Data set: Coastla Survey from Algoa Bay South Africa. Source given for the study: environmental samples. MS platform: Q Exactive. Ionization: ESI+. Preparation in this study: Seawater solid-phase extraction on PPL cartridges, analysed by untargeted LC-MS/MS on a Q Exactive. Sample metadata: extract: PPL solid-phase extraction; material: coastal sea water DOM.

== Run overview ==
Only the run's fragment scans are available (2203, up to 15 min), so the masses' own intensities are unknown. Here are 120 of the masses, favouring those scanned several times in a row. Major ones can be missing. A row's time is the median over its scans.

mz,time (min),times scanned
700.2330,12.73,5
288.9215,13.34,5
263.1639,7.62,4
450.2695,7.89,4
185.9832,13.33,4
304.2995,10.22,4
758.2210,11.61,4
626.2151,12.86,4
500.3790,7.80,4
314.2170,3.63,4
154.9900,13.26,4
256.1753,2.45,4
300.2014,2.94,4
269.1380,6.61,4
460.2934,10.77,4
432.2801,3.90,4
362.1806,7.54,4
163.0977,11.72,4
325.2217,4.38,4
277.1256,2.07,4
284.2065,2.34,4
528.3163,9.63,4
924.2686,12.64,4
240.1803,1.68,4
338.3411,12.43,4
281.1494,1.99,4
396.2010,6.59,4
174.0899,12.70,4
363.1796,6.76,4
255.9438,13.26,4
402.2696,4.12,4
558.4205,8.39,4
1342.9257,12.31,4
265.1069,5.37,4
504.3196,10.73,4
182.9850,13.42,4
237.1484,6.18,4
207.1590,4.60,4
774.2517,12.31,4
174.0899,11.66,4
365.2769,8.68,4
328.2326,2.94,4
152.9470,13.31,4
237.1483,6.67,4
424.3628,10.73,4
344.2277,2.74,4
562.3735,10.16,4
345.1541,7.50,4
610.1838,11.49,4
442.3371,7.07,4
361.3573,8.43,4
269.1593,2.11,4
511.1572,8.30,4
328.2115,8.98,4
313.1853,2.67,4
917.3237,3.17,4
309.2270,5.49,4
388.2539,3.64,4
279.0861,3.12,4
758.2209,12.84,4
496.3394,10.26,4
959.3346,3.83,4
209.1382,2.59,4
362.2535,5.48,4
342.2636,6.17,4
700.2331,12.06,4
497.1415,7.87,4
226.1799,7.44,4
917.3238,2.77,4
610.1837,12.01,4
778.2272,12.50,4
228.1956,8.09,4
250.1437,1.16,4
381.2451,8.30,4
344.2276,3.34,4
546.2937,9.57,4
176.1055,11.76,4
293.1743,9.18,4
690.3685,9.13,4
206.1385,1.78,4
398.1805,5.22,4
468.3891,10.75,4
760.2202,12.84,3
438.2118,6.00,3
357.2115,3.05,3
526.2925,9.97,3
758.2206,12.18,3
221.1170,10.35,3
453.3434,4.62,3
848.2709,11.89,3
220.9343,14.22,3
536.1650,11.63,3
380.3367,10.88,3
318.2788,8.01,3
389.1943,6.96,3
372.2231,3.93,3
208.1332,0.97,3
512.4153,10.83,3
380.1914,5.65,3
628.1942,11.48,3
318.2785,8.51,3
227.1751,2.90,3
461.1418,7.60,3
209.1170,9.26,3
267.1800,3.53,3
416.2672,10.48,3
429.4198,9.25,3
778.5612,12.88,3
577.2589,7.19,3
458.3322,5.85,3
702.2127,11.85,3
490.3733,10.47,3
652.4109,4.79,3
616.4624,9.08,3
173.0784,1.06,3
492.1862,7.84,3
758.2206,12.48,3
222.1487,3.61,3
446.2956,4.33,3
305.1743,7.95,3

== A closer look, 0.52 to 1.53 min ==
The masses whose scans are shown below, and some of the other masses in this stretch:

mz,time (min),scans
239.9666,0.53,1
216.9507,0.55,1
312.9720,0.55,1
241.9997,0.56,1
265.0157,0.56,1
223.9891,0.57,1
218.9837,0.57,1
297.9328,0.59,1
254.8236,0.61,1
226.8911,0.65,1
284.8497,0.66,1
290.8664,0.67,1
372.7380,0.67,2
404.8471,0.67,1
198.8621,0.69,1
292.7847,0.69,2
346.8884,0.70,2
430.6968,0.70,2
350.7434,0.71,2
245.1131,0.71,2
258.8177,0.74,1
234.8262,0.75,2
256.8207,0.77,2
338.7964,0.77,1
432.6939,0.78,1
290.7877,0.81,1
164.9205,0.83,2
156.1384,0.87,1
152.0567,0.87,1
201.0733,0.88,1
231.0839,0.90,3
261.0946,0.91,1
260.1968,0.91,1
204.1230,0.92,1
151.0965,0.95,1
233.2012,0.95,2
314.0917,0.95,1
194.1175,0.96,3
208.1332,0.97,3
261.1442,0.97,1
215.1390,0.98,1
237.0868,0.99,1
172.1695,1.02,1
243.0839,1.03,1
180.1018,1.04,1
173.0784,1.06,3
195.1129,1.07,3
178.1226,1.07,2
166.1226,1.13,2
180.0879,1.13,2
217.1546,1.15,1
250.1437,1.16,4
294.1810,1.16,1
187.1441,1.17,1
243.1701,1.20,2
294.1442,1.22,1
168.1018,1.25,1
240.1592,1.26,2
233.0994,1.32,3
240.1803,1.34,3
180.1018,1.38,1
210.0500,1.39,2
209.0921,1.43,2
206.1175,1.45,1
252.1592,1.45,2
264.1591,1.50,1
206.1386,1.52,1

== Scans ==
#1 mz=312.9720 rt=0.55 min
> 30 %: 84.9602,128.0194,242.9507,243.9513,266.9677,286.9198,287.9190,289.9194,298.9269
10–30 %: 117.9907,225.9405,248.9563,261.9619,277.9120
Likely inorganic or metal-containing ion.

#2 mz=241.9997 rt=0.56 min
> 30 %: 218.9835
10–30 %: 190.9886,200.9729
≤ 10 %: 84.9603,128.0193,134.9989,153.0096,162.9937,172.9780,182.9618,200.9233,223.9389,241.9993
Likely inorganic or metal-containing ion.

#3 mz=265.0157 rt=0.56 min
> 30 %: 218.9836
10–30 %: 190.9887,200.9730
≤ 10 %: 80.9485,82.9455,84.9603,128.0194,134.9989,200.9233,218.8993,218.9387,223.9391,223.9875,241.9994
Likely metal adduct ion.

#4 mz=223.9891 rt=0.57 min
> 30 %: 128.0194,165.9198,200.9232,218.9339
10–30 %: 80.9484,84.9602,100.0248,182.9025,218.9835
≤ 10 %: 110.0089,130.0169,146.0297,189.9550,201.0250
Likely inorganic or metal-containing ion.

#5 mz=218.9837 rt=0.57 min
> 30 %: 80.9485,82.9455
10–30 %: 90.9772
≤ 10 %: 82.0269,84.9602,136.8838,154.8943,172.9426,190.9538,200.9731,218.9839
Likely inorganic or metal-containing ion.

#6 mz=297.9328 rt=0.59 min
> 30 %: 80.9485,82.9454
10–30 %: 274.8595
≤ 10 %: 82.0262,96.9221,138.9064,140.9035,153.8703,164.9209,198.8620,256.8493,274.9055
Likely inorganic or metal-containing ion.

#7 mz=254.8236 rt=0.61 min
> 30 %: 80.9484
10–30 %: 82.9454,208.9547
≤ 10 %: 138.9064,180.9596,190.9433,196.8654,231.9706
Likely inorganic or metal-containing ion.

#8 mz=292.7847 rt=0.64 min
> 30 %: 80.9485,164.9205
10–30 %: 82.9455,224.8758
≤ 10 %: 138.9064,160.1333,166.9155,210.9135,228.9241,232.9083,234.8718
Likely inorganic or metal-containing ion.

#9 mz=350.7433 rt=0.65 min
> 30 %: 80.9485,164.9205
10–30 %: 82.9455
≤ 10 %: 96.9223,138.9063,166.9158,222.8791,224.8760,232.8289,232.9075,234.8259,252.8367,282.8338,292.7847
Likely inorganic or metal-containing ion.

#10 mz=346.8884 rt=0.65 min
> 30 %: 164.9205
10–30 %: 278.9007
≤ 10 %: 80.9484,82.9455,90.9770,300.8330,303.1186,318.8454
Likely inorganic or metal-containing ion.

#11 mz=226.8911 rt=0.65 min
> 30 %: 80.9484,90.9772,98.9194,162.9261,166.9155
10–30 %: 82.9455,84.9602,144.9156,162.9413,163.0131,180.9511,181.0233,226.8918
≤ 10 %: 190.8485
Likely inorganic or metal-containing ion.

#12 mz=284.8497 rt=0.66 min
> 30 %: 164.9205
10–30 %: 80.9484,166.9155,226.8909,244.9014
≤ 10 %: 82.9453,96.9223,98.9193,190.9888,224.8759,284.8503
Likely inorganic or metal-containing ion.

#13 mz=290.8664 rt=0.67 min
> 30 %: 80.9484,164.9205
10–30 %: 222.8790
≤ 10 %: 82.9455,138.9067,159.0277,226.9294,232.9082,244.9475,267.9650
Likely inorganic or metal-containing ion.

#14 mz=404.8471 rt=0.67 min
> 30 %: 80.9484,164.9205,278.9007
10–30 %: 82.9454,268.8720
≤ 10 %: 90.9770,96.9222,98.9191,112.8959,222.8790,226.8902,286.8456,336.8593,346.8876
Likely inorganic or metal-containing ion.

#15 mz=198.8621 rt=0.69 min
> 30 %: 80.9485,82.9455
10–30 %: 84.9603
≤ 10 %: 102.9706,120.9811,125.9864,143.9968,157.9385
Likely inorganic or metal-containing ion.

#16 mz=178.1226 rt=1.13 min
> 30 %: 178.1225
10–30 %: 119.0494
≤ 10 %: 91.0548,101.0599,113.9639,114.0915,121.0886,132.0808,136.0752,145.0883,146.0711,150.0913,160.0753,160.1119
Ion C11H16NO+, likely [M+H]+ of C11H15NO; structure open. This scan alone may not settle the call.
Assigned peaks:
- 178.1225: C11H16NO+ (precursor)
- 160.1119: C11H14N+ (H2O lost)
- 150.0913: C9H12NO+ (C2H4 lost)
- 136.0752: C8H10NO+ (C3H6 lost)
- 132.0808: C9H10N+ (C2H6O lost)
- 121.0886: C8H11N+•
- 119.0494: C8H7O+ (C3H9N lost)
- 114.0915: C6H12NO+ (C5H4 lost)
- 91.0548: C7H7+ (C4H9NO lost)

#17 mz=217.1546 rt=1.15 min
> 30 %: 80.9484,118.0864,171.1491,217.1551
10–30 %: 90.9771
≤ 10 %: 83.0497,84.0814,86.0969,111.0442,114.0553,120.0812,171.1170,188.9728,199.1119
Ion C10H21N2O3+, likely [M+H]+ of C10H20N2O3; structure open.

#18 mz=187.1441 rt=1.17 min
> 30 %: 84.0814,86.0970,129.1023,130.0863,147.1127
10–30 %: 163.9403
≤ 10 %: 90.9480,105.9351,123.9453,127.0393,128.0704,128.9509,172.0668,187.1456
Ion C9H19N2O2+, likely [M+H]+ of C9H18N2O2; structure open.
Assigned peaks:
- 187.1456: C9H19N2O2+ (precursor)
- 147.1127: C6H15N2O2+ (C3H4 lost)
- 130.0863: C6H12NO2+ (C3H7N lost)
- 129.1023: C6H13N2O+ (C3H6O lost)
- 128.0704: C6H10NO2+ (C3H9N lost)
- 86.0970: C5H12N+ (C4H7NO2 lost)
- 84.0814: C5H10N+ (C4H9NO2 lost)

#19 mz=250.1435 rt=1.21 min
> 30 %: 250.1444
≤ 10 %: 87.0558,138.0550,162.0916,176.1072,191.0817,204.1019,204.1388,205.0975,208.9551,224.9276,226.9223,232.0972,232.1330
Best ion formula, uncertain: C14H20NO3+.
Assigned peaks:
- 250.1444: C14H20NO3+ (precursor)
- 232.1330: C14H18NO2+ (H2O lost)
- 204.1388: C13H18NO+ (CH2O2 lost)
- 204.1019: C12H14NO2+ (C2H6O lost)
- 176.1072: C11H14NO+ (C3H6O2 lost)
- 162.0916: C10H12NO+ (C4H8O2 lost)
- 138.0550: C7H8NO2+ (C7H12O lost)

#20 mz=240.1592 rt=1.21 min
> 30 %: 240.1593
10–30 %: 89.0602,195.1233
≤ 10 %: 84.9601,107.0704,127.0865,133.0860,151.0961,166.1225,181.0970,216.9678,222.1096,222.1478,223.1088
Best ion formula, uncertain: C13H22NO3+. This scan alone may not settle the call.

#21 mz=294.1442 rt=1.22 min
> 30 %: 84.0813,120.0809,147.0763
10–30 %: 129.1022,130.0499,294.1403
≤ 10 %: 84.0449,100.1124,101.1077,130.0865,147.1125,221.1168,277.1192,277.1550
Tentative: Phe-Gln (C14H19N3O4, [M+H]+), NC(=O)CCC(NC(=O)C(N)Cc1ccccc1)C(=O)O, or a close isomer. (Organic acids and derivatives / Carboxylic acids and derivatives).
Assigned peaks:
- 277.1192: C14H17N2O4+ (NH3 lost)
- 147.1125: C6H15N2O2+ (C8H5NO2 lost)
- 147.0763: C5H11N2O3+ (C9H9NO lost)
- 130.0865: C6H12NO2+ (C8H8N2O2 lost)
- 130.0499: C5H8NO3+ (C9H12N2O lost)
- 129.1022: C6H13N2O+ (C8H7NO3 lost)
- 120.0809: C8H10N+ (C6H10N2O4 lost)
- 101.1077: C5H13N2+ (C9H7NO4 lost)
- 84.0813: C5H10N+
- 84.0449: C4H6NO+

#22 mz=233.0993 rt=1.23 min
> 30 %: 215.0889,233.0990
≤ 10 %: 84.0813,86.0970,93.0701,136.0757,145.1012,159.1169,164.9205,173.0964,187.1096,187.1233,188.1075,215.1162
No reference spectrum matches. Formula candidates: C14H17OS+ 0.85. Precursor loses H2O to 215.0889.

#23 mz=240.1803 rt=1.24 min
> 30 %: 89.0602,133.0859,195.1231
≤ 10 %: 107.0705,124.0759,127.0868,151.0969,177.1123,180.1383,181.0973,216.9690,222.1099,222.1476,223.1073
Tentatively 3,6,9,12-Tetraoxatetradecan-1-ol, CCOCCOCCOCCOCCO (C10H22O5, [M+NH4]+). Class: Organooxygen compounds.
Ranked candidates for C10H22O5 [M+NH4]+:
- 3,6,9,12-Tetraoxatetradecan-1-ol, CCOCCOCCOCCOCCO 0.69
- something else 0.31
Assigned peaks:
- 195.1231: C8H19O5+ (C2H7N lost)
- 177.1123: C8H17O4+
- 107.0705: C4H11O3+ (C6H15NO2 lost)
- 89.0602: C4H9O2+

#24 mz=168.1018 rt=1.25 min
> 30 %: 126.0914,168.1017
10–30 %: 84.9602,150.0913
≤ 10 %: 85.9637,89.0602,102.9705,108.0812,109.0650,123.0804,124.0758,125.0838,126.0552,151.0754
Ion C9H14NO2+, likely [M+H]+ of C9H13NO2; structure open.
Assigned peaks:
- 168.1017: C9H14NO2+ (precursor)
- 151.0754: C9H11O2+ (NH3 lost)
- 150.0913: C9H12NO+ (H2O lost)
- 126.0914: C7H12NO+ (C2H2O lost)
- 126.0552: C6H8NO2+ (C3H6 lost)
- 108.0812: C7H10N+ (C2H4O2 lost)

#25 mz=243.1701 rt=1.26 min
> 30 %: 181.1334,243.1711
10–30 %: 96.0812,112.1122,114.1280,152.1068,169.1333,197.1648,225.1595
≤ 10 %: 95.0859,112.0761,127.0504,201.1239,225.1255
Composition C12H23N2O3+; not identified further.
Assigned peaks:
- 243.1711: C12H23N2O3+ (precursor)
- 225.1595: C12H21N2O2+ (H2O lost)
- 201.1239: C9H17N2O3+ (C3H6 lost)
- 197.1648: C11H21N2O+ (CH2O2 lost)
- 181.1334: C10H17N2O+ (C2H6O2 lost)
- 169.1333: C9H17N2O+ (C3H6O2 lost)
- 152.1068: C9H14NO+ (C3H9NO2 lost)
- 127.0504: C5H7N2O2+ (C7H16O lost)
- 114.1280: C7H16N+ (C5H7NO3 lost)
- 112.1122: C7H14N+ (C5H9NO3 lost)
- 112.0761: C6H10NO+ (C6H13NO2 lost)
- 96.0812: C6H10N+ (C6H13NO3 lost)
- 95.0859: C7H11+ (C5H12N2O3 lost)

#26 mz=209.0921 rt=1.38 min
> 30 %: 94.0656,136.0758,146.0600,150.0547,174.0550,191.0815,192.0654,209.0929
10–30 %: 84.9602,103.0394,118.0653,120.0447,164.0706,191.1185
Formula C10H12N2O3, ion [M+H]+. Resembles Kynurenine (Nc1ccccc1C(=O)CC(N)C(=O)O) but not peak for peak; possibly an isomer. Class: Organooxygen compounds.
Assigned peaks:
- 209.0929: C10H13N2O3+ (precursor)
- 192.0654: C10H10NO3+ (NH3 lost)
- 174.0550: C10H8NO2+ (H2O + NH3 lost)
- 164.0706: C9H10NO2+ (CH3NO lost)
- 150.0547: C8H8NO2+ (C2H5NO lost)
- 146.0600: C9H8NO+ (CH5NO2 lost)
- 136.0758: C8H10NO+ (C2H3NO2 lost)
- 120.0447: C7H6NO+ (C3H7NO2 lost)
- 118.0653: C8H8N+ (C2H5NO3 lost)
- 94.0656: C6H8N+ (C4H5NO3 lost)

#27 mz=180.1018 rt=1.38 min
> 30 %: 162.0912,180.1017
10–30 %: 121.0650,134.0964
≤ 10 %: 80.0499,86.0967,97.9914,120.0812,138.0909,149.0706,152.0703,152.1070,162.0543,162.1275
Ion C10H14NO2+, likely [M+H]+ of C10H13NO2; structure open.
Assigned peaks:
- 180.1017: C10H14NO2+ (precursor)
- 162.0912: C10H12NO+ (H2O lost)
- 152.1070: C9H14NO+ (CO lost)
- 152.0703: C8H10NO2+ (C2H4 lost)
- 134.0964: C9H12N+ (CH2O2 lost)
- 121.0650: C8H9O+ (C2H5NO lost)
- 120.0812: C8H10N+ (C2H4O2 lost)
- 80.0499: C5H6N+ (C5H8O2 lost)

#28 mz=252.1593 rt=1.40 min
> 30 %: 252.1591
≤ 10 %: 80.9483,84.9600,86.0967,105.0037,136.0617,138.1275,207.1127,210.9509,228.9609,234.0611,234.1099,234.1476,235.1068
Best ion formula, uncertain: C14H22NO3+. This scan alone may not settle the call.

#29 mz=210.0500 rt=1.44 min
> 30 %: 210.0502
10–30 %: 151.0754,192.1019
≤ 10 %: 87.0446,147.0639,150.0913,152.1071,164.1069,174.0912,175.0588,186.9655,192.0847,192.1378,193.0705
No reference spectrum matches. No formula scored well. By mass alone: 87.0446 C4H7O2+.

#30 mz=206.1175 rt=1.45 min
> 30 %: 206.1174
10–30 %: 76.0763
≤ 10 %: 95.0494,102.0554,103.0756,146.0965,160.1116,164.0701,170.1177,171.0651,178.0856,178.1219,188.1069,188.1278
Best ion formula, uncertain: C12H16NO2+.
Assigned peaks:
- 206.1174: C12H16NO2+ (precursor)
- 188.1069: C12H14NO+ (H2O lost)
- 164.0701: C9H10NO2+ (C3H6 lost)
- 160.1116: C11H14N+ (CH2O2 lost)
- 146.0965: C10H12N+ (C2H4O2 lost)
- 103.0756: C5H11O2+ (C7H5N lost)
- 102.0554: C4H8NO2+ (C8H8 lost)
- 95.0494: C6H7O+ (C6H9NO lost)
- 76.0763: C3H10NO+ (C9H6O lost)

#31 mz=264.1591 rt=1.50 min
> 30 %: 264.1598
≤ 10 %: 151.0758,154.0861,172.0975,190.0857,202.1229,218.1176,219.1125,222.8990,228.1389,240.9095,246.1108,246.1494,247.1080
Composition C15H22NO3+; not identified further.
Assigned peaks:
- 264.1598: C15H22NO3+ (precursor)
- 246.1494: C15H20NO2+ (H2O lost)
- 228.1389: C15H18NO+ (2 H2O lost)
- 218.1176: C13H16NO2+ (C2H6O lost)
- 202.1229: C13H16NO+ (C2H6O2 lost)
- 190.0857: C11H12NO2+ (C4H10O lost)
- 172.0975: C8H14NO3+ (C7H8 lost)
- 154.0861: C8H12NO2+ (C7H10O lost)
- 151.0758: C9H11O2+ (C6H11NO lost)

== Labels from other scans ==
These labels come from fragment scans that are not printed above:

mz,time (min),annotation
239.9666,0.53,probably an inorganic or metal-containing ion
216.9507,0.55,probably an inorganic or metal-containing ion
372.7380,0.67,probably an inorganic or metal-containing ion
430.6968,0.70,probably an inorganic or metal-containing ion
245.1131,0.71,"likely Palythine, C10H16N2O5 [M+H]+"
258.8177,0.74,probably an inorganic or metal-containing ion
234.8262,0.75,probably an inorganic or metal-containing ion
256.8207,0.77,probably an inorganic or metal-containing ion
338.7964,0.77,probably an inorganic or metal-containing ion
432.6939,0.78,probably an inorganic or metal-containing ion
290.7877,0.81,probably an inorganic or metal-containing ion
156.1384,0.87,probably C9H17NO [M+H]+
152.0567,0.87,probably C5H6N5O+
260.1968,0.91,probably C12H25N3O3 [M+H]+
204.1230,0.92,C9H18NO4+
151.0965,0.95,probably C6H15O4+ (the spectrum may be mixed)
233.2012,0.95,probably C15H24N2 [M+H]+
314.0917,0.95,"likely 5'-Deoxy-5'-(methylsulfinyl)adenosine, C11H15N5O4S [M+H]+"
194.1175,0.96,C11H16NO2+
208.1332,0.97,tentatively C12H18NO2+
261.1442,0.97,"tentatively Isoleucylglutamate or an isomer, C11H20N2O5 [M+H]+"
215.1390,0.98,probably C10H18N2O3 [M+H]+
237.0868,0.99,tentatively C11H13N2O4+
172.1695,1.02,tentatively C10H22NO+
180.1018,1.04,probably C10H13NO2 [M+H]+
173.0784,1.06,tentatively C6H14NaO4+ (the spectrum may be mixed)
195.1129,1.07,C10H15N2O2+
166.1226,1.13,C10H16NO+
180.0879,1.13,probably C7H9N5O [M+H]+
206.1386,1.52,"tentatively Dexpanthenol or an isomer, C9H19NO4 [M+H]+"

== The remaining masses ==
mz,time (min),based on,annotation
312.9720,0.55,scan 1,probably an inorganic or metal-containing ion
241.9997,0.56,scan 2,probably an inorganic or metal-containing ion
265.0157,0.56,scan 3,probably a metal adduct ion
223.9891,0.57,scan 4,probably an inorganic or metal-containing ion
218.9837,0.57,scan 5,probably an inorganic or metal-containing ion
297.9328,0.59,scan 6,probably an inorganic or metal-containing ion
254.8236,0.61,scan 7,probably an inorganic or metal-containing ion
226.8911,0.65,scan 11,probably an inorganic or metal-containing ion
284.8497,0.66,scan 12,probably an inorganic or metal-containing ion
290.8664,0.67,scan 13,probably an inorganic or metal-containing ion
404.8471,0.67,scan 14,probably an inorganic or metal-containing ion
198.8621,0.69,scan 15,probably an inorganic or metal-containing ion
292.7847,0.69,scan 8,probably an inorganic or metal-containing ion
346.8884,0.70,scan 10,probably an inorganic or metal-containing ion
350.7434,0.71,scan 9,probably an inorganic or metal-containing ion
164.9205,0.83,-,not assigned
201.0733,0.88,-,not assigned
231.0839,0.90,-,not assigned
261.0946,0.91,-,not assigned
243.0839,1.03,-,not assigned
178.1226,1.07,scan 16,probably C11H15NO [M+H]+
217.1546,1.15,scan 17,probably C10H20N2O3 [M+H]+
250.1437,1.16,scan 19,tentatively C14H20NO3+
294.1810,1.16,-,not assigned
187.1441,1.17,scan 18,probably C9H18N2O2 [M+H]+
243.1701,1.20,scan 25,C12H23N2O3+
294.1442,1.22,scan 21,"tentatively Phe-Gln or an isomer, C14H19N3O4 [M+H]+"
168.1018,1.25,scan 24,probably C9H13NO2 [M+H]+
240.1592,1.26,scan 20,tentatively C13H22NO3+
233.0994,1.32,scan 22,not assigned
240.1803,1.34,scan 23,"tentatively 3,6,9,12-Tetraoxatetradecan-1-ol, C10H22O5 [M+NH4]+, usually a lab contaminant"
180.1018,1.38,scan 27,probably C10H13NO2 [M+H]+
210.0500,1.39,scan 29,not assigned
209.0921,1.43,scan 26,"tentatively Kynurenine or an isomer, C10H12N2O3 [M+H]+"
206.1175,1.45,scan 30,tentatively C12H16NO2+
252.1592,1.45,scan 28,tentatively C14H22NO3+
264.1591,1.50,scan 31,C15H22NO3+